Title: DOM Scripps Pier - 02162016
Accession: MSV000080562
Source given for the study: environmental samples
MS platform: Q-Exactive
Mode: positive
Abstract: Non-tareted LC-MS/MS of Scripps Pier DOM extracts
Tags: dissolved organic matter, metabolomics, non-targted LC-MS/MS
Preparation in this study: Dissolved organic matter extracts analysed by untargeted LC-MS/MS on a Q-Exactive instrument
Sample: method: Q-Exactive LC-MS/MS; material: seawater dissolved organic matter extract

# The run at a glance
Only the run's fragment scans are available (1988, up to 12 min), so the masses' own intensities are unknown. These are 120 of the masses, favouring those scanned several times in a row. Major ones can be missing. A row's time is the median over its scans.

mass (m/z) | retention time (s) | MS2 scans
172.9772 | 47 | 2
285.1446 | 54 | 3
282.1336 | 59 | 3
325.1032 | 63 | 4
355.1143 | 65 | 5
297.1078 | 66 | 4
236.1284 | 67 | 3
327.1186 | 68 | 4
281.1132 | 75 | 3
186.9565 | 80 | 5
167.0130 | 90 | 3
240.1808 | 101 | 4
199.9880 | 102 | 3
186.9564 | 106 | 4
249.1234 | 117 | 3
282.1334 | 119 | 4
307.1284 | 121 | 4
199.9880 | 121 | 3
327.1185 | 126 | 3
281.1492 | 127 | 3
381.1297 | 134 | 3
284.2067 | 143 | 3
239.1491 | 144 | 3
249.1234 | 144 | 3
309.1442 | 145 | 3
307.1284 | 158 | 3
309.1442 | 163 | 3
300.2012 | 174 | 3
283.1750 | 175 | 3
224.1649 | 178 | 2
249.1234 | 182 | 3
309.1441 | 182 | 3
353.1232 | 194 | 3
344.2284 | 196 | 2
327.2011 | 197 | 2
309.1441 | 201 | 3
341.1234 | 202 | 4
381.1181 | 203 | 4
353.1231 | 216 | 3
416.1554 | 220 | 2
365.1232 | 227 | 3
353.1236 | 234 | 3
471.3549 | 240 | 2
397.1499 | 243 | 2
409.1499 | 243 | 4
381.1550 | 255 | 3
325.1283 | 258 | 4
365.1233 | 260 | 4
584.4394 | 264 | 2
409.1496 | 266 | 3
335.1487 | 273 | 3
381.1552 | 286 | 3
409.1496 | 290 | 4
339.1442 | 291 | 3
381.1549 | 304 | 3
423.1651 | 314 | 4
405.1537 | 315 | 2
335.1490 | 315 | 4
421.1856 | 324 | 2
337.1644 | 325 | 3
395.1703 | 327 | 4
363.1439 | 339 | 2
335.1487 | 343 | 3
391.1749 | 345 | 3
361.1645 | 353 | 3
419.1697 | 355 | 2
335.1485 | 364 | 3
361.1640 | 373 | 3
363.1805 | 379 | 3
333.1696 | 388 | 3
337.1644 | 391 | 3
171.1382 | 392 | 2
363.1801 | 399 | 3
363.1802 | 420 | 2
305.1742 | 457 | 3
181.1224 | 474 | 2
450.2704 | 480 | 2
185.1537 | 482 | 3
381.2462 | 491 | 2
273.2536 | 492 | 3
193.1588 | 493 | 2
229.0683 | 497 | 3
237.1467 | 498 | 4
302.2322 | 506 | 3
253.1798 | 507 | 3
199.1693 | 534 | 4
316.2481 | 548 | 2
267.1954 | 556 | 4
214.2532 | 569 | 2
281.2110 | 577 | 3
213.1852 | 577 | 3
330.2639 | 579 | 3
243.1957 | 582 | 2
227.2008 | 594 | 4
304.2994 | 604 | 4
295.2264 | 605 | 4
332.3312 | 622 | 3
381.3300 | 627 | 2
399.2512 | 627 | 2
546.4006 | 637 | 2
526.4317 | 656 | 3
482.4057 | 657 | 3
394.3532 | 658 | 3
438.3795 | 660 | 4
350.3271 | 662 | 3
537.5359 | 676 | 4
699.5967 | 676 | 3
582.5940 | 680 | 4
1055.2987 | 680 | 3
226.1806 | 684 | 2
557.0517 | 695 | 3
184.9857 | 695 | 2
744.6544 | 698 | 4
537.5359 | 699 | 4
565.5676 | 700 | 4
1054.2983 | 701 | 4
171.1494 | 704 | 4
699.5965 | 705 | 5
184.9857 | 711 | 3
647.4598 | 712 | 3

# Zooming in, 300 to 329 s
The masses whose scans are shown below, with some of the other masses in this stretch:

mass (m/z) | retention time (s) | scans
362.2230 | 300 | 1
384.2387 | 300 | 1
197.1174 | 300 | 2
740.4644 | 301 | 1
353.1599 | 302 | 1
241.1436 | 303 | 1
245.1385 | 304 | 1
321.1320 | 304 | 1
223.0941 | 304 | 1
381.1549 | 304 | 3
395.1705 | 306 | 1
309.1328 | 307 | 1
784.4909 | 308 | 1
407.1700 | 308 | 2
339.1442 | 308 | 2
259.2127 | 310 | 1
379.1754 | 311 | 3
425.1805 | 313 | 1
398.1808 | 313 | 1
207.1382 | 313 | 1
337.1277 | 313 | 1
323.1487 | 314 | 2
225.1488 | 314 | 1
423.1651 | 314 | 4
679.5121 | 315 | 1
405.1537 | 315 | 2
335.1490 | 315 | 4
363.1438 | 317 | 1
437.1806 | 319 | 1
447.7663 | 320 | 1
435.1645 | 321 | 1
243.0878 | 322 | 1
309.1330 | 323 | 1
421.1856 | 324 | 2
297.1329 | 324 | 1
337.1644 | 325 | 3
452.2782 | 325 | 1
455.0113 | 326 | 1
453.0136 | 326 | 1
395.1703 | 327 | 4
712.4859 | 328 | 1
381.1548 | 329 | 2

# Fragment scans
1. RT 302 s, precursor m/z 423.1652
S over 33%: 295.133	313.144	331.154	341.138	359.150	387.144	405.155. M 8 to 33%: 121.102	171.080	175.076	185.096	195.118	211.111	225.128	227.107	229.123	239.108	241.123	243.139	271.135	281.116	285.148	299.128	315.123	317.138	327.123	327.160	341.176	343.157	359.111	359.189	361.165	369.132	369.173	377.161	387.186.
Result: Precursor loses H2O to 405.155, 2 H2O to 387.144, CH2O2 + H2O to 359.150. Fragments with one fitting formula: 121.102 C9H13+. Formula: undetermined. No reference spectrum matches.

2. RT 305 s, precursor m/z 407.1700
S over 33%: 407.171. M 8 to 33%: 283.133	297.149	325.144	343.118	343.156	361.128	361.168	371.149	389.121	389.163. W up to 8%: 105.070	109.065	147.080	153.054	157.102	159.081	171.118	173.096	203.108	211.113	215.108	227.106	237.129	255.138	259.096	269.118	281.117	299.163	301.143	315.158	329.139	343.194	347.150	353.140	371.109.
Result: Ion C21H27O8+, likely [M+H]+ of C21H26O8; structure open.
Peaks: 407.171 = C21H27O8+ (precursor) | 371.149 = C21H23O6+ loss of 2 H2O | 361.128 = C19H21O7+ loss of C2H6O | 353.140 = C21H21O5+ loss of 3 H2O | 347.150 = C19H23O6+ loss of C2H4O2 | 343.156 = C20H23O5+ loss of CH2O2 + H2O | 343.118 = C19H19O6+ | 329.139 = C19H21O5+ loss of C2H6O3 | 325.144 = C20H21O4+ | 301.143 = C18H21O4+ loss of C3H6O4 | 297.149 = C19H21O3+ loss of C2H6O5 | 283.133 = C18H19O3+ loss of C3H8O5 | 281.117 = C18H17O3+ | 269.118 = C17H17O3+ loss of C4H10O5 | 259.096 = C15H15O4+ loss of C6H12O4 | 255.138 = C17H19O2+ loss of C4H8O6 | 237.129 = C17H17O+ loss of C4H10O7 | 215.108 = C14H15O2+ loss of C7H12O6 | 211.113 = C15H15O+ loss of C6H12O7 | 203.108 = C13H15O2+ | 173.096 = C12H13O+ | 171.118 = C13H15+ | 159.081 = C11H11O+ | 157.102 = C12H13+ | 153.054 = C8H9O3+ | 147.080 = C10H11O+ | 109.065 = C7H9O+ | 105.070 = C8H9+

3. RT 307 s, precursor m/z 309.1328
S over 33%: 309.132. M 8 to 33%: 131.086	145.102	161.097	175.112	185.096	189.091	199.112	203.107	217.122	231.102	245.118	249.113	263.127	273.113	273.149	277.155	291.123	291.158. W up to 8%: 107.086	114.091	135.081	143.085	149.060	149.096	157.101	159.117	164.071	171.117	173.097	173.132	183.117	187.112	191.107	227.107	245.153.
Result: Precursor loses H2O to 291.123, 2 H2O to 273.113, CH2O2 to 263.127, CH2O2 + H2O to 245.118. Fragments with one fitting formula: 171.117 C13H15+, 159.117 C12H15+, 157.101 C12H13+, 145.102 C11H13+, 143.085 C11H11+, 135.081 C9H11O+, 131.086 C10H11+, 114.091 C6H12NO+, 107.086 C8H11+. Formula: undetermined. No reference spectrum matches.

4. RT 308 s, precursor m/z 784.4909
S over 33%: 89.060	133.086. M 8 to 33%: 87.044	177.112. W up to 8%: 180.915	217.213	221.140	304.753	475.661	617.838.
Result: Likely HO-PEG17-OH, OCCOCCOCCOCCOCCOCCOCCOCCOCCOCCOCCOCCOCCOCCOCCOCCOCCO (C34H70O18, [M+NH4]+). Likely class: Organooxygen compounds.
Peaks: 177.112 = C8H17O4+ (*CCOCCOCCOCCO) | 133.086 = C6H13O3+ (*CCOCCOCCO) | 89.060 = C4H9O2+ (*CCOCCO) | 87.044 = C4H7O2+
Candidates for C34H70O18 [M+NH4]+, with the chance of each: HO-PEG17-OH, OCCOCCOCCOCCOCCOCCOCCOCCOCCOCCOCCOCCOCCOCCOCCOCCOCCO, p=0.86 | other, p=0.14

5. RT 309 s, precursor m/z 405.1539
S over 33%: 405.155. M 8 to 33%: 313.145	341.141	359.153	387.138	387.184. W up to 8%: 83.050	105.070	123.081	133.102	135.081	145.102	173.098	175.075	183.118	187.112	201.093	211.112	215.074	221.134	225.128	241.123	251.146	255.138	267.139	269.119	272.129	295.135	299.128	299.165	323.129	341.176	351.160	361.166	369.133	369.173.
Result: Tentative composition C21H25O8+.

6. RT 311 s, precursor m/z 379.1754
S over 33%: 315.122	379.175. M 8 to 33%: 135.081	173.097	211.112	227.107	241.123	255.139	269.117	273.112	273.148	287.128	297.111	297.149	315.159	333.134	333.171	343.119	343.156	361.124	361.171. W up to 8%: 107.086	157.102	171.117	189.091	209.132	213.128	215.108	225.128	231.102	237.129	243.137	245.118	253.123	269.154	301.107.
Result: Ion C20H27O7+, likely [M+H]+ of C20H26O7; structure open.
Peaks: 379.175 = C20H27O7+ (precursor) | 343.156 = C20H23O5+ loss of 2 H2O | 333.171 = C19H25O5+ loss of CH2O2 | 333.134 = C18H21O6+ loss of C2H6O | 315.159 = C19H23O4+ loss of CH2O2 + H2O | 315.122 = C18H19O5+ | 301.107 = C17H17O5+ | 297.149 = C19H21O3+ | 287.128 = C17H19O4+ loss of C3H8O3 | 273.148 = C17H21O3+ loss of C3H6O4 | 273.112 = C16H17O4+ loss of C4H10O3 | 269.154 = C18H21O2+ loss of C2H6O5 | 269.117 = C17H17O3+ | 255.139 = C17H19O2+ loss of C3H8O5 | 253.123 = C17H17O2+ | 245.118 = C15H17O3+ loss of C5H10O4 | 241.123 = C16H17O2+ loss of C4H10O5 | 237.129 = C17H17O+ | 231.102 = C14H15O3+ loss of C6H12O4 | 227.107 = C15H15O2+ loss of C5H12O5 | 225.128 = C16H17O+ loss of C4H10O6 | 213.128 = C15H17O+ loss of C5H10O6 | 211.112 = C15H15O+ loss of C5H12O6 | 209.132 = C16H17+ loss of C4H10O7 | 189.091 = C12H13O2+ loss of C8H14O5 | 173.097 = C12H13O+ | 171.117 = C13H15+ | 157.102 = C12H13+ | 135.081 = C9H11O+ | 107.086 = C8H11+

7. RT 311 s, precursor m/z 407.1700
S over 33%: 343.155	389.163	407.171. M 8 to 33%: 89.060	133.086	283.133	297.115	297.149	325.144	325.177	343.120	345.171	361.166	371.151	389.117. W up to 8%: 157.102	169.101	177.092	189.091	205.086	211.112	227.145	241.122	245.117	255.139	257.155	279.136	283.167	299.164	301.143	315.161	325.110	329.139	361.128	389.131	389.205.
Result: Composition C21H27O8+; not identified further.
Peaks: 407.171 = C21H27O8+ (precursor) | 371.151 = C21H23O6+ loss of 2 H2O | 361.166 = C20H25O6+ loss of CH2O2 | 361.128 = C19H21O7+ loss of C2H6O | 345.171 = C20H25O5+ loss of CH2O3 | 343.155 = C20H23O5+ loss of CH2O2 + H2O | 329.139 = C19H21O5+ loss of C2H6O3 | 325.144 = C20H21O4+ | 315.161 = C19H23O4+ loss of C2H4O4 | 299.164 = C19H23O3+ loss of C2H4O5 | 297.149 = C19H21O3+ loss of C2H6O5 | 283.133 = C18H19O3+ loss of C3H8O5 | 257.155 = C17H21O2+ loss of C4H6O6 | 255.139 = C17H19O2+ loss of C4H8O6 | 245.117 = C15H17O3+ loss of C6H10O5 | 211.112 = C15H15O+ loss of C6H12O7 | 205.086 = C12H13O3+ | 189.091 = C12H13O2+ | 177.092 = C11H13O2+ | 169.101 = C13H13+ | 157.102 = C12H13+ | 133.086 = C6H13O3+ | 89.060 = C4H9O2+

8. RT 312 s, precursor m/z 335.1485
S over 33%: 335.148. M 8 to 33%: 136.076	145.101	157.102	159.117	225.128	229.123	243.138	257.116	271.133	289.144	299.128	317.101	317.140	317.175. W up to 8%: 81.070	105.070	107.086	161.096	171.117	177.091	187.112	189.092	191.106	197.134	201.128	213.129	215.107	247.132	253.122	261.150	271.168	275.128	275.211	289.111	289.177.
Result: Composition C18H23O6+; not identified further.
Peaks: 335.148 = C18H23O6+ (precursor) | 317.140 = C18H21O5+ loss of H2O | 299.128 = C18H19O4+ loss of 2 H2O | 289.144 = C17H21O4+ loss of CH2O2 | 275.128 = C16H19O4+ loss of C2H4O2 | 271.133 = C17H19O3+ loss of CH2O2 + H2O | 261.150 = C16H21O3+ loss of C2H2O3 | 253.122 = C17H17O2+ | 247.132 = C15H19O3+ loss of C3H4O3 | 243.138 = C16H19O2+ loss of C2H4O4 | 229.123 = C15H17O2+ loss of C3H6O4 | 225.128 = C16H17O+ loss of C2H6O5 | 215.107 = C14H15O2+ loss of C4H8O4 | 213.129 = C15H17O+ loss of C3H6O5 | 201.128 = C14H17O+ loss of C4H6O5 | 191.106 = C12H15O2+ loss of C6H8O4 | 189.092 = C12H13O2+ loss of C6H10O4 | 187.112 = C13H15O+ loss of C5H8O5 | 177.091 = C11H13O2+ loss of C7H10O4 | 171.117 = C13H15+ loss of C5H8O6 | 161.096 = C11H13O+ loss of C7H10O5 | 159.117 = C12H15+ loss of C6H8O6 | 157.102 = C12H13+ loss of C6H10O6 | 145.101 = C11H13+ loss of C7H10O6 | 107.086 = C8H11+ | 105.070 = C8H9+ | 81.070 = C6H9+

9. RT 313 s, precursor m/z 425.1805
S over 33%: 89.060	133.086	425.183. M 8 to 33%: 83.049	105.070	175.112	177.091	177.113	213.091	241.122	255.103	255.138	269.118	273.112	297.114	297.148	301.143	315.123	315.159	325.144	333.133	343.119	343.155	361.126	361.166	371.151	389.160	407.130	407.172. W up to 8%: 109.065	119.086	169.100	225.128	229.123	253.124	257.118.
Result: Tentative composition C21H29O9+.
Peaks: 425.183 = C21H29O9+ (precursor) | 407.172 = C21H27O8+ loss of H2O | 389.160 = C21H25O7+ loss of 2 H2O | 371.151 = C21H23O6+ loss of 3 H2O | 361.166 = C20H25O6+ loss of CH2O2 + H2O | 343.155 = C20H23O5+ | 343.119 = C19H19O6+ | 333.133 = C18H21O6+ loss of C3H8O3 | 325.144 = C20H21O4+ | 315.159 = C19H23O4+ loss of C2H6O5 | 315.123 = C18H19O5+ | 301.143 = C18H21O4+ loss of C3H8O5 | 297.148 = C19H21O3+ | 273.112 = C16H17O4+ loss of C5H12O5 | 257.118 = C16H17O3+ loss of C5H12O6 | 255.138 = C17H19O2+ loss of C4H10O7 | 241.122 = C16H17O2+ loss of C5H12O7 | 229.123 = C15H17O2+ loss of C6H12O7 | 225.128 = C16H17O+ | 213.091 = C14H13O2+ | 177.113 = C8H17O4+ | 177.091 = C11H13O2+ | 175.112 = C12H15O+ | 133.086 = C6H13O3+ | 119.086 = C9H11+ | 109.065 = C7H9O+ | 105.070 = C8H9+ | 89.060 = C4H9O2+ | 83.049 = C5H7O+

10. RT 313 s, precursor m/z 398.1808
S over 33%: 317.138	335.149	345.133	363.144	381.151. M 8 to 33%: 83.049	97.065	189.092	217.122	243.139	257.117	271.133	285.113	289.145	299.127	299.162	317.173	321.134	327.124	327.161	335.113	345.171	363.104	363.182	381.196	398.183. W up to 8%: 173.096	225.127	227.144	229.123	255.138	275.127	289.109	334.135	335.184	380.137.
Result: Ion C19H28NO8+, likely [M+NH4]+ of C19H24O8; structure open.
Peaks: 398.183 = C19H28NO8+ (precursor) | 363.144 = C19H23O7+ loss of H2O + NH3 | 345.133 = C19H21O6+ loss of 2 H2O + NH3 | 335.149 = C18H23O6+ loss of CH5NO2 | 335.113 = C17H19O7+ | 327.124 = C19H19O5+ | 321.134 = C17H21O6+ loss of C2H7NO2 | 317.138 = C18H21O5+ | 299.127 = C18H19O4+ | 289.145 = C17H21O4+ loss of C2H7NO4 | 285.113 = C17H17O4+ | 271.133 = C17H19O3+ | 257.117 = C16H17O3+ | 255.138 = C17H19O2+ | 243.139 = C16H19O2+ loss of C3H9NO6 | 229.123 = C15H17O2+ loss of C4H11NO6 | 227.144 = C16H19O+ loss of C3H9NO7 | 225.127 = C16H17O+ | 189.092 = C12H13O2+ | 173.096 = C12H13O+ | 97.065 = C6H9O+ | 83.049 = C5H7O+

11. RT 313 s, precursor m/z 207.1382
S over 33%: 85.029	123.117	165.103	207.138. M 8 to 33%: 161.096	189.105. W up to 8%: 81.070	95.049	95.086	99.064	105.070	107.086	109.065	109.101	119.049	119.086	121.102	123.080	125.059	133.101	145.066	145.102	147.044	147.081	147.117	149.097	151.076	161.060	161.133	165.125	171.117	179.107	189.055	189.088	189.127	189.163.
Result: Composition C13H19O2+; not identified further.
Peaks: 207.138 = C13H19O2+ (precursor) | 189.127 = C13H17O+ loss of H2O | 161.096 = C11H13O+ loss of C2H6O | 151.076 = C9H11O2+ loss of C4H8 | 147.117 = C11H15+ loss of C2H4O2 | 123.117 = C9H15+ loss of C4H4O2 | 123.080 = C8H11O+ loss of C5H8O | 119.086 = C9H11+ loss of C4H8O2 | 105.070 = C8H9+ loss of C5H10O2 | 85.029 = C4H5O2+ loss of C9H14
Candidates, with the chance of each: CC(O)=CC(=O)C1=C(C)C=CCC1(C)C as [M+H]+ (in silico), p=0.07 | CC(=O)CC(=O)C1=C(C)CC(O)CC1(C)C as [M+H-H2O]+, p=0.03 | other, p=0.90

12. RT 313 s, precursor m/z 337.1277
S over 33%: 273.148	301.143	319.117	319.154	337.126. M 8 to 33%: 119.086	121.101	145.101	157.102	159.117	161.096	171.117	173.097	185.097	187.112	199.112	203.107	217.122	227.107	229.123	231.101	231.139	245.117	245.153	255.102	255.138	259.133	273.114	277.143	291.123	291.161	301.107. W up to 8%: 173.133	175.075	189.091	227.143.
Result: Precursor loses H2O to 319.117, 2 H2O to 301.107, CH2O2 to 291.123, C6H8O6 to 161.096. Fragments with one fitting formula: 173.133 C13H17+, 171.117 C13H15+, 159.117 C12H15+, 157.102 C12H13+, 145.101 C11H13+, 121.101 C9H13+, 119.086 C9H11+. Formula: undetermined. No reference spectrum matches.

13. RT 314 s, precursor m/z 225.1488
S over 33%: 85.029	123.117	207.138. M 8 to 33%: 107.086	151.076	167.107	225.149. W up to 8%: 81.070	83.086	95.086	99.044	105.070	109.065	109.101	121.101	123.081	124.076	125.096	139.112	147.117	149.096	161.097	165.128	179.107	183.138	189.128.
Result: Ion C13H21O3+, likely [M+H]+ of C13H20O3; structure open.
Peaks: 225.149 = C13H21O3+ (precursor) | 207.138 = C13H19O2+ loss of H2O | 183.138 = C11H19O2+ loss of C2H2O | 167.107 = C10H15O2+ loss of C3H6O | 151.076 = C9H11O2+ loss of C4H10O | 149.096 = C10H13O+ loss of C3H8O2 | 139.112 = C9H15O+ loss of C4H6O2 | 125.096 = C8H13O+ loss of C5H8O2 | 123.117 = C9H15+ loss of C4H6O3 | 121.101 = C9H13+ loss of C4H8O3 | 107.086 = C8H11+ loss of C5H10O3 | 99.044 = C5H7O2+ loss of C8H14O | 85.029 = C4H5O2+ loss of C9H16O

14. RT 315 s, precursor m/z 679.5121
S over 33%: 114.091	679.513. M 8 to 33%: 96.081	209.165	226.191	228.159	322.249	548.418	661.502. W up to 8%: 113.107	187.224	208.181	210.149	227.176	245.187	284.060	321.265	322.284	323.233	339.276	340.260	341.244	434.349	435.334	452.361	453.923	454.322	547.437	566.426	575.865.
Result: Tentative composition C36H67N6O6+.
Peaks: 679.513 = C36H67N6O6+ (precursor) | 661.502 = C36H65N6O5+ loss of H2O | 548.418 = C30H54N5O4+ loss of C6H13NO2 | 452.361 = C24H46N5O3+ | 435.334 = C24H43N4O3+ | 340.260 = C18H34N3O3+ | 339.276 = C18H35N4O2+ | 322.249 = C18H32N3O2+ | 228.159 = C12H22NO3+ | 227.176 = C12H23N2O2+ | 226.191 = C12H24N3O+ | 209.165 = C12H21N2O+ | 114.091 = C6H12NO+ | 113.107 = C6H13N2+ | 96.081 = C6H10N+

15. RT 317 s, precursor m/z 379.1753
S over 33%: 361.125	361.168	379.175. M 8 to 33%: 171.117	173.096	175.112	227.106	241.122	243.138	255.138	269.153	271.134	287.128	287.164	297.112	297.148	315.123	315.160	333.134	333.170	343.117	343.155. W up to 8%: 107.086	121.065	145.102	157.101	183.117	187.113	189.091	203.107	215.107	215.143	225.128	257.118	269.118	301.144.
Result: Ion C20H27O7+, likely [M+H]+ of C20H26O7; structure open.
Peaks: 379.175 = C20H27O7+ (precursor) | 343.155 = C20H23O5+ loss of 2 H2O | 333.170 = C19H25O5+ loss of CH2O2 | 333.134 = C18H21O6+ loss of C2H6O | 315.160 = C19H23O4+ loss of CH2O2 + H2O | 315.123 = C18H19O5+ | 301.144 = C18H21O4+ loss of C2H6O3 | 297.148 = C19H21O3+ | 297.112 = C18H17O4+ | 287.164 = C18H23O3+ loss of C2H4O4 | 287.128 = C17H19O4+ loss of C3H8O3 | 271.134 = C17H19O3+ loss of C3H8O4 | 269.153 = C18H21O2+ loss of C2H6O5 | 269.118 = C17H17O3+ | 257.118 = C16H17O3+ loss of C4H10O4 | 255.138 = C17H19O2+ loss of C3H8O5 | 243.138 = C16H19O2+ loss of C4H8O5 | 241.122 = C16H17O2+ loss of C4H10O5 | 227.106 = C15H15O2+ loss of C5H12O5 | 225.128 = C16H17O+ loss of C4H10O6 | 215.143 = C15H19O+ loss of C5H8O6 | 215.107 = C14H15O2+ loss of C6H12O5 | 203.107 = C13H15O2+ loss of C7H12O5 | 189.091 = C12H13O2+ loss of C8H14O5 | 187.113 = C13H15O+ loss of C7H12O6 | 183.117 = C14H15+ loss of C6H12O7 | 175.112 = C12H15O+ | 173.096 = C12H13O+ | 171.117 = C13H15+ | 157.101 = C12H13+ | 145.102 = C11H13+ | 121.065 = C8H9O+ | 107.086 = C8H11+

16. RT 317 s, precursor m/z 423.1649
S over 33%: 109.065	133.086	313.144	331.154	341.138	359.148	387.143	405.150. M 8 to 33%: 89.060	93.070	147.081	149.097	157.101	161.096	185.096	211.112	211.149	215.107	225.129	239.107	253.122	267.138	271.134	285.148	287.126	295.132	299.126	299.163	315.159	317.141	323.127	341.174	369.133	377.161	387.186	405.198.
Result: Precursor loses 2 H2O to 387.143, CH2O2 to 377.161, 3 H2O to 369.133, CH2O2 + H2O to 359.148. Fragments with one fitting formula: 157.101 C12H13+, 149.097 C10H13O+, 133.086 C6H13O3+, 109.065 C7H9O+, 93.070 C7H9+, 89.060 C4H9O2+. Formula: undetermined. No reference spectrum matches.

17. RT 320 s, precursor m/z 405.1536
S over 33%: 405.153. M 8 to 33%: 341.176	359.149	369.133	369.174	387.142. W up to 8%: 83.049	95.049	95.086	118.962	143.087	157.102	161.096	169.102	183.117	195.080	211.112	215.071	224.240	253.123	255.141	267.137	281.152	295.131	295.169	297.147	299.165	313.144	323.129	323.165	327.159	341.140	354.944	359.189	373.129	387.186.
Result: Precursor loses CH4O to 373.129, 2 H2O to 369.133, CH2O2 to 359.149. Fragments with one fitting formula: 169.102 C13H13+, 157.102 C12H13+, 95.086 C7H11+, 95.049 C6H7O+, 83.049 C5H7O+. Formula: undetermined. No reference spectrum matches.

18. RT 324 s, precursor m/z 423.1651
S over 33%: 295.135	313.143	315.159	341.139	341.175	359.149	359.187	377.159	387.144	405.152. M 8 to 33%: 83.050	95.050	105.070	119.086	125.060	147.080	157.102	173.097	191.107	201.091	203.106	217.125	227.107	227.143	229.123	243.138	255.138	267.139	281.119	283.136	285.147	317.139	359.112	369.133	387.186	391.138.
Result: Ion C21H27O9+, likely [M+H]+ of C21H26O9; structure open.
Peaks: 391.138 = C20H23O8+ loss of CH4O | 387.144 = C21H23O7+ loss of 2 H2O | 377.159 = C20H25O7+ loss of CH2O2 | 369.133 = C21H21O6+ loss of 3 H2O | 359.149 = C20H23O6+ loss of CH2O2 + H2O | 359.112 = C19H19O7+ | 341.139 = C20H21O5+ | 317.139 = C18H21O5+ loss of C3H6O4 | 315.159 = C19H23O4+ loss of C2H4O5 | 313.143 = C19H21O4+ loss of C2H6O5 | 295.135 = C19H19O3+ | 281.119 = C18H17O3+ | 267.139 = C18H19O2+ loss of C3H8O7 | 255.138 = C17H19O2+ loss of C4H8O7 | 243.138 = C16H19O2+ loss of C5H8O7 | 229.123 = C15H17O2+ loss of C6H10O7 | 227.143 = C16H19O+ loss of C5H8O8 | 227.107 = C15H15O2+ loss of C6H12O7 | 201.091 = C13H13O2+ | 191.107 = C12H15O2+ | 173.097 = C12H13O+ | 157.102 = C12H13+ | 147.080 = C10H11O+ | 125.060 = C7H9O2+ | 119.086 = C9H11+ | 105.070 = C8H9+ | 95.050 = C6H7O+ | 83.050 = C5H7O+
Candidates for C21H26O9 [M+H]+, with the chance of each: CC1=CC(=O)C(O)C2(C)C1CC1OC(=O)C(OC=O)C3C(C)C(O)C4(O)OCC13C42, p=0.19 | CC1C(=O)OC2C(O)C34C5CC(C(C)(C)C)C36C(OC(=O)C6C)OC4(C(=O)O5)C12O, p=0.09 | C=C1OC2OC34C(=O)OC5CC(C(C)(C)C)C2(C1O)C53C(O)C1OC(=O)C(C)C14O, p=0.06 | COC1C(=O)OC2OC34C(=O)OC5CC(C(C)(C)C)C21C53CC1OC(=O)C(C)C14O, p=0.05 | CC1C(=O)CC2C(O)C34C5CC(C(C)(C)C)C36C(OC(=O)C6O)OC4(C(=O)O5)C12O, p=0.04 | other, p=0.57

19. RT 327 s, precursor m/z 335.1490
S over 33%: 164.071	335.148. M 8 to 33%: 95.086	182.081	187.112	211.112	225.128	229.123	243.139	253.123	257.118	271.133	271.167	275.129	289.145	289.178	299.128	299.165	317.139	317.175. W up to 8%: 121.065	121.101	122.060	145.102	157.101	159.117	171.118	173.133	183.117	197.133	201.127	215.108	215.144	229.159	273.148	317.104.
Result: Composition C18H23O6+; not identified further.
Peaks: 335.148 = C18H23O6+ (precursor) | 317.139 = C18H21O5+ loss of H2O | 299.128 = C18H19O4+ loss of 2 H2O | 289.145 = C17H21O4+ loss of CH2O2 | 275.129 = C16H19O4+ loss of C2H4O2 | 271.133 = C17H19O3+ loss of CH2O2 + H2O | 257.118 = C16H17O3+ loss of C2H6O3 | 253.123 = C17H17O2+ | 243.139 = C16H19O2+ loss of C2H4O4 | 229.159 = C16H21O+ loss of C2H2O5 | 229.123 = C15H17O2+ loss of C3H6O4 | 225.128 = C16H17O+ loss of C2H6O5 | 215.144 = C15H19O+ loss of C3H4O5 | 215.108 = C14H15O2+ loss of C4H8O4 | 211.112 = C15H15O+ loss of C3H8O5 | 197.133 = C15H17+ loss of C3H6O6 | 187.112 = C13H15O+ loss of C5H8O5 | 183.117 = C14H15+ loss of C4H8O6 | 173.133 = C13H17+ loss of C5H6O6 | 171.118 = C13H15+ loss of C5H8O6 | 159.117 = C12H15+ loss of C6H8O6 | 157.101 = C12H13+ loss of C6H10O6 | 145.102 = C11H13+ loss of C7H10O6 | 121.101 = C9H13+ | 121.065 = C8H9O+ | 95.086 = C7H11+

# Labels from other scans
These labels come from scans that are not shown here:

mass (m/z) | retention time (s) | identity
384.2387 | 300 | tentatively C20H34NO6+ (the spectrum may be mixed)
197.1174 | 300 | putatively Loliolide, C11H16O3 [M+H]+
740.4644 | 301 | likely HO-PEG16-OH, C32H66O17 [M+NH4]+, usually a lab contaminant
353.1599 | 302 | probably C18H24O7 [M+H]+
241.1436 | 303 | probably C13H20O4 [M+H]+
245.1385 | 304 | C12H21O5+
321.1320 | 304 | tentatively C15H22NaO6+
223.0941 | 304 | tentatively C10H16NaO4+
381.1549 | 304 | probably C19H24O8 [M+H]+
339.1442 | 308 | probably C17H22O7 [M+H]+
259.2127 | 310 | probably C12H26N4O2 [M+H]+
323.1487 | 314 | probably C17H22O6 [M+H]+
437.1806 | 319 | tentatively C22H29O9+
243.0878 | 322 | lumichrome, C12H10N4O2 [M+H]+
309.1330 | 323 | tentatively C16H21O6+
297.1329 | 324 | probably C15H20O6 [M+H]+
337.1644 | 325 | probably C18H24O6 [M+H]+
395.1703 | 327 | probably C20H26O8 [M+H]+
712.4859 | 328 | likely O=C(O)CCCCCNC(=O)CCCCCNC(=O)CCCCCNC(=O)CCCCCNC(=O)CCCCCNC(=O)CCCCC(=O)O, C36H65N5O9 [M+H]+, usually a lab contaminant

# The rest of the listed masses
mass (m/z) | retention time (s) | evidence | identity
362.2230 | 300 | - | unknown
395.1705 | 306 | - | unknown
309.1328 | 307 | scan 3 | unknown
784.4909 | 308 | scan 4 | likely HO-PEG17-OH, C34H70O18 [M+NH4]+, usually a lab contaminant
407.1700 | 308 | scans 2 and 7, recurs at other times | probably C21H26O8 [M+H]+ (perhaps background, or a peak's tail)
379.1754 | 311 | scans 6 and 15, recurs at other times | probably C20H26O7 [M+H]+ (perhaps background, or a peak's tail)
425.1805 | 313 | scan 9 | tentatively C21H29O9+
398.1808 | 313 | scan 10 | probably C19H24O8 [M+NH4]+
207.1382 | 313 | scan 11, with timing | probably [M+H-H2O]+ of the molecule that gives 225.1488 (C13H20O3)
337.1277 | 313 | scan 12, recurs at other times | unknown (perhaps background, or a peak's tail)
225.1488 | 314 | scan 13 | probably C13H20O3 [M+H]+
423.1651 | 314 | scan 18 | probably C21H26O9 [M+H]+
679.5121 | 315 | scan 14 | tentatively C36H67N6O6+
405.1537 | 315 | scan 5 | tentatively C21H25O8+
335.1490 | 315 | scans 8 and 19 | C18H23O6+
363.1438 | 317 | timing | probably [M+H-H2O]+ of the molecule that gives 398.1808 (C19H24O8)
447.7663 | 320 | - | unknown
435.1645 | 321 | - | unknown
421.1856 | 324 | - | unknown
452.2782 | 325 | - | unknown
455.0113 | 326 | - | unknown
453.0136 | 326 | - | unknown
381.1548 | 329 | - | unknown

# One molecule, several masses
- At 313 s, 2 masses probably come from one molecule, C19H24O8: 398.1808 [M+NH4]+ and 363.1438 [M+H-H2O]+.
- At 314 s, 2 masses probably come from one molecule, C13H20O3: 225.1488 [M+H]+ and 207.1382 [M+H-H2O]+.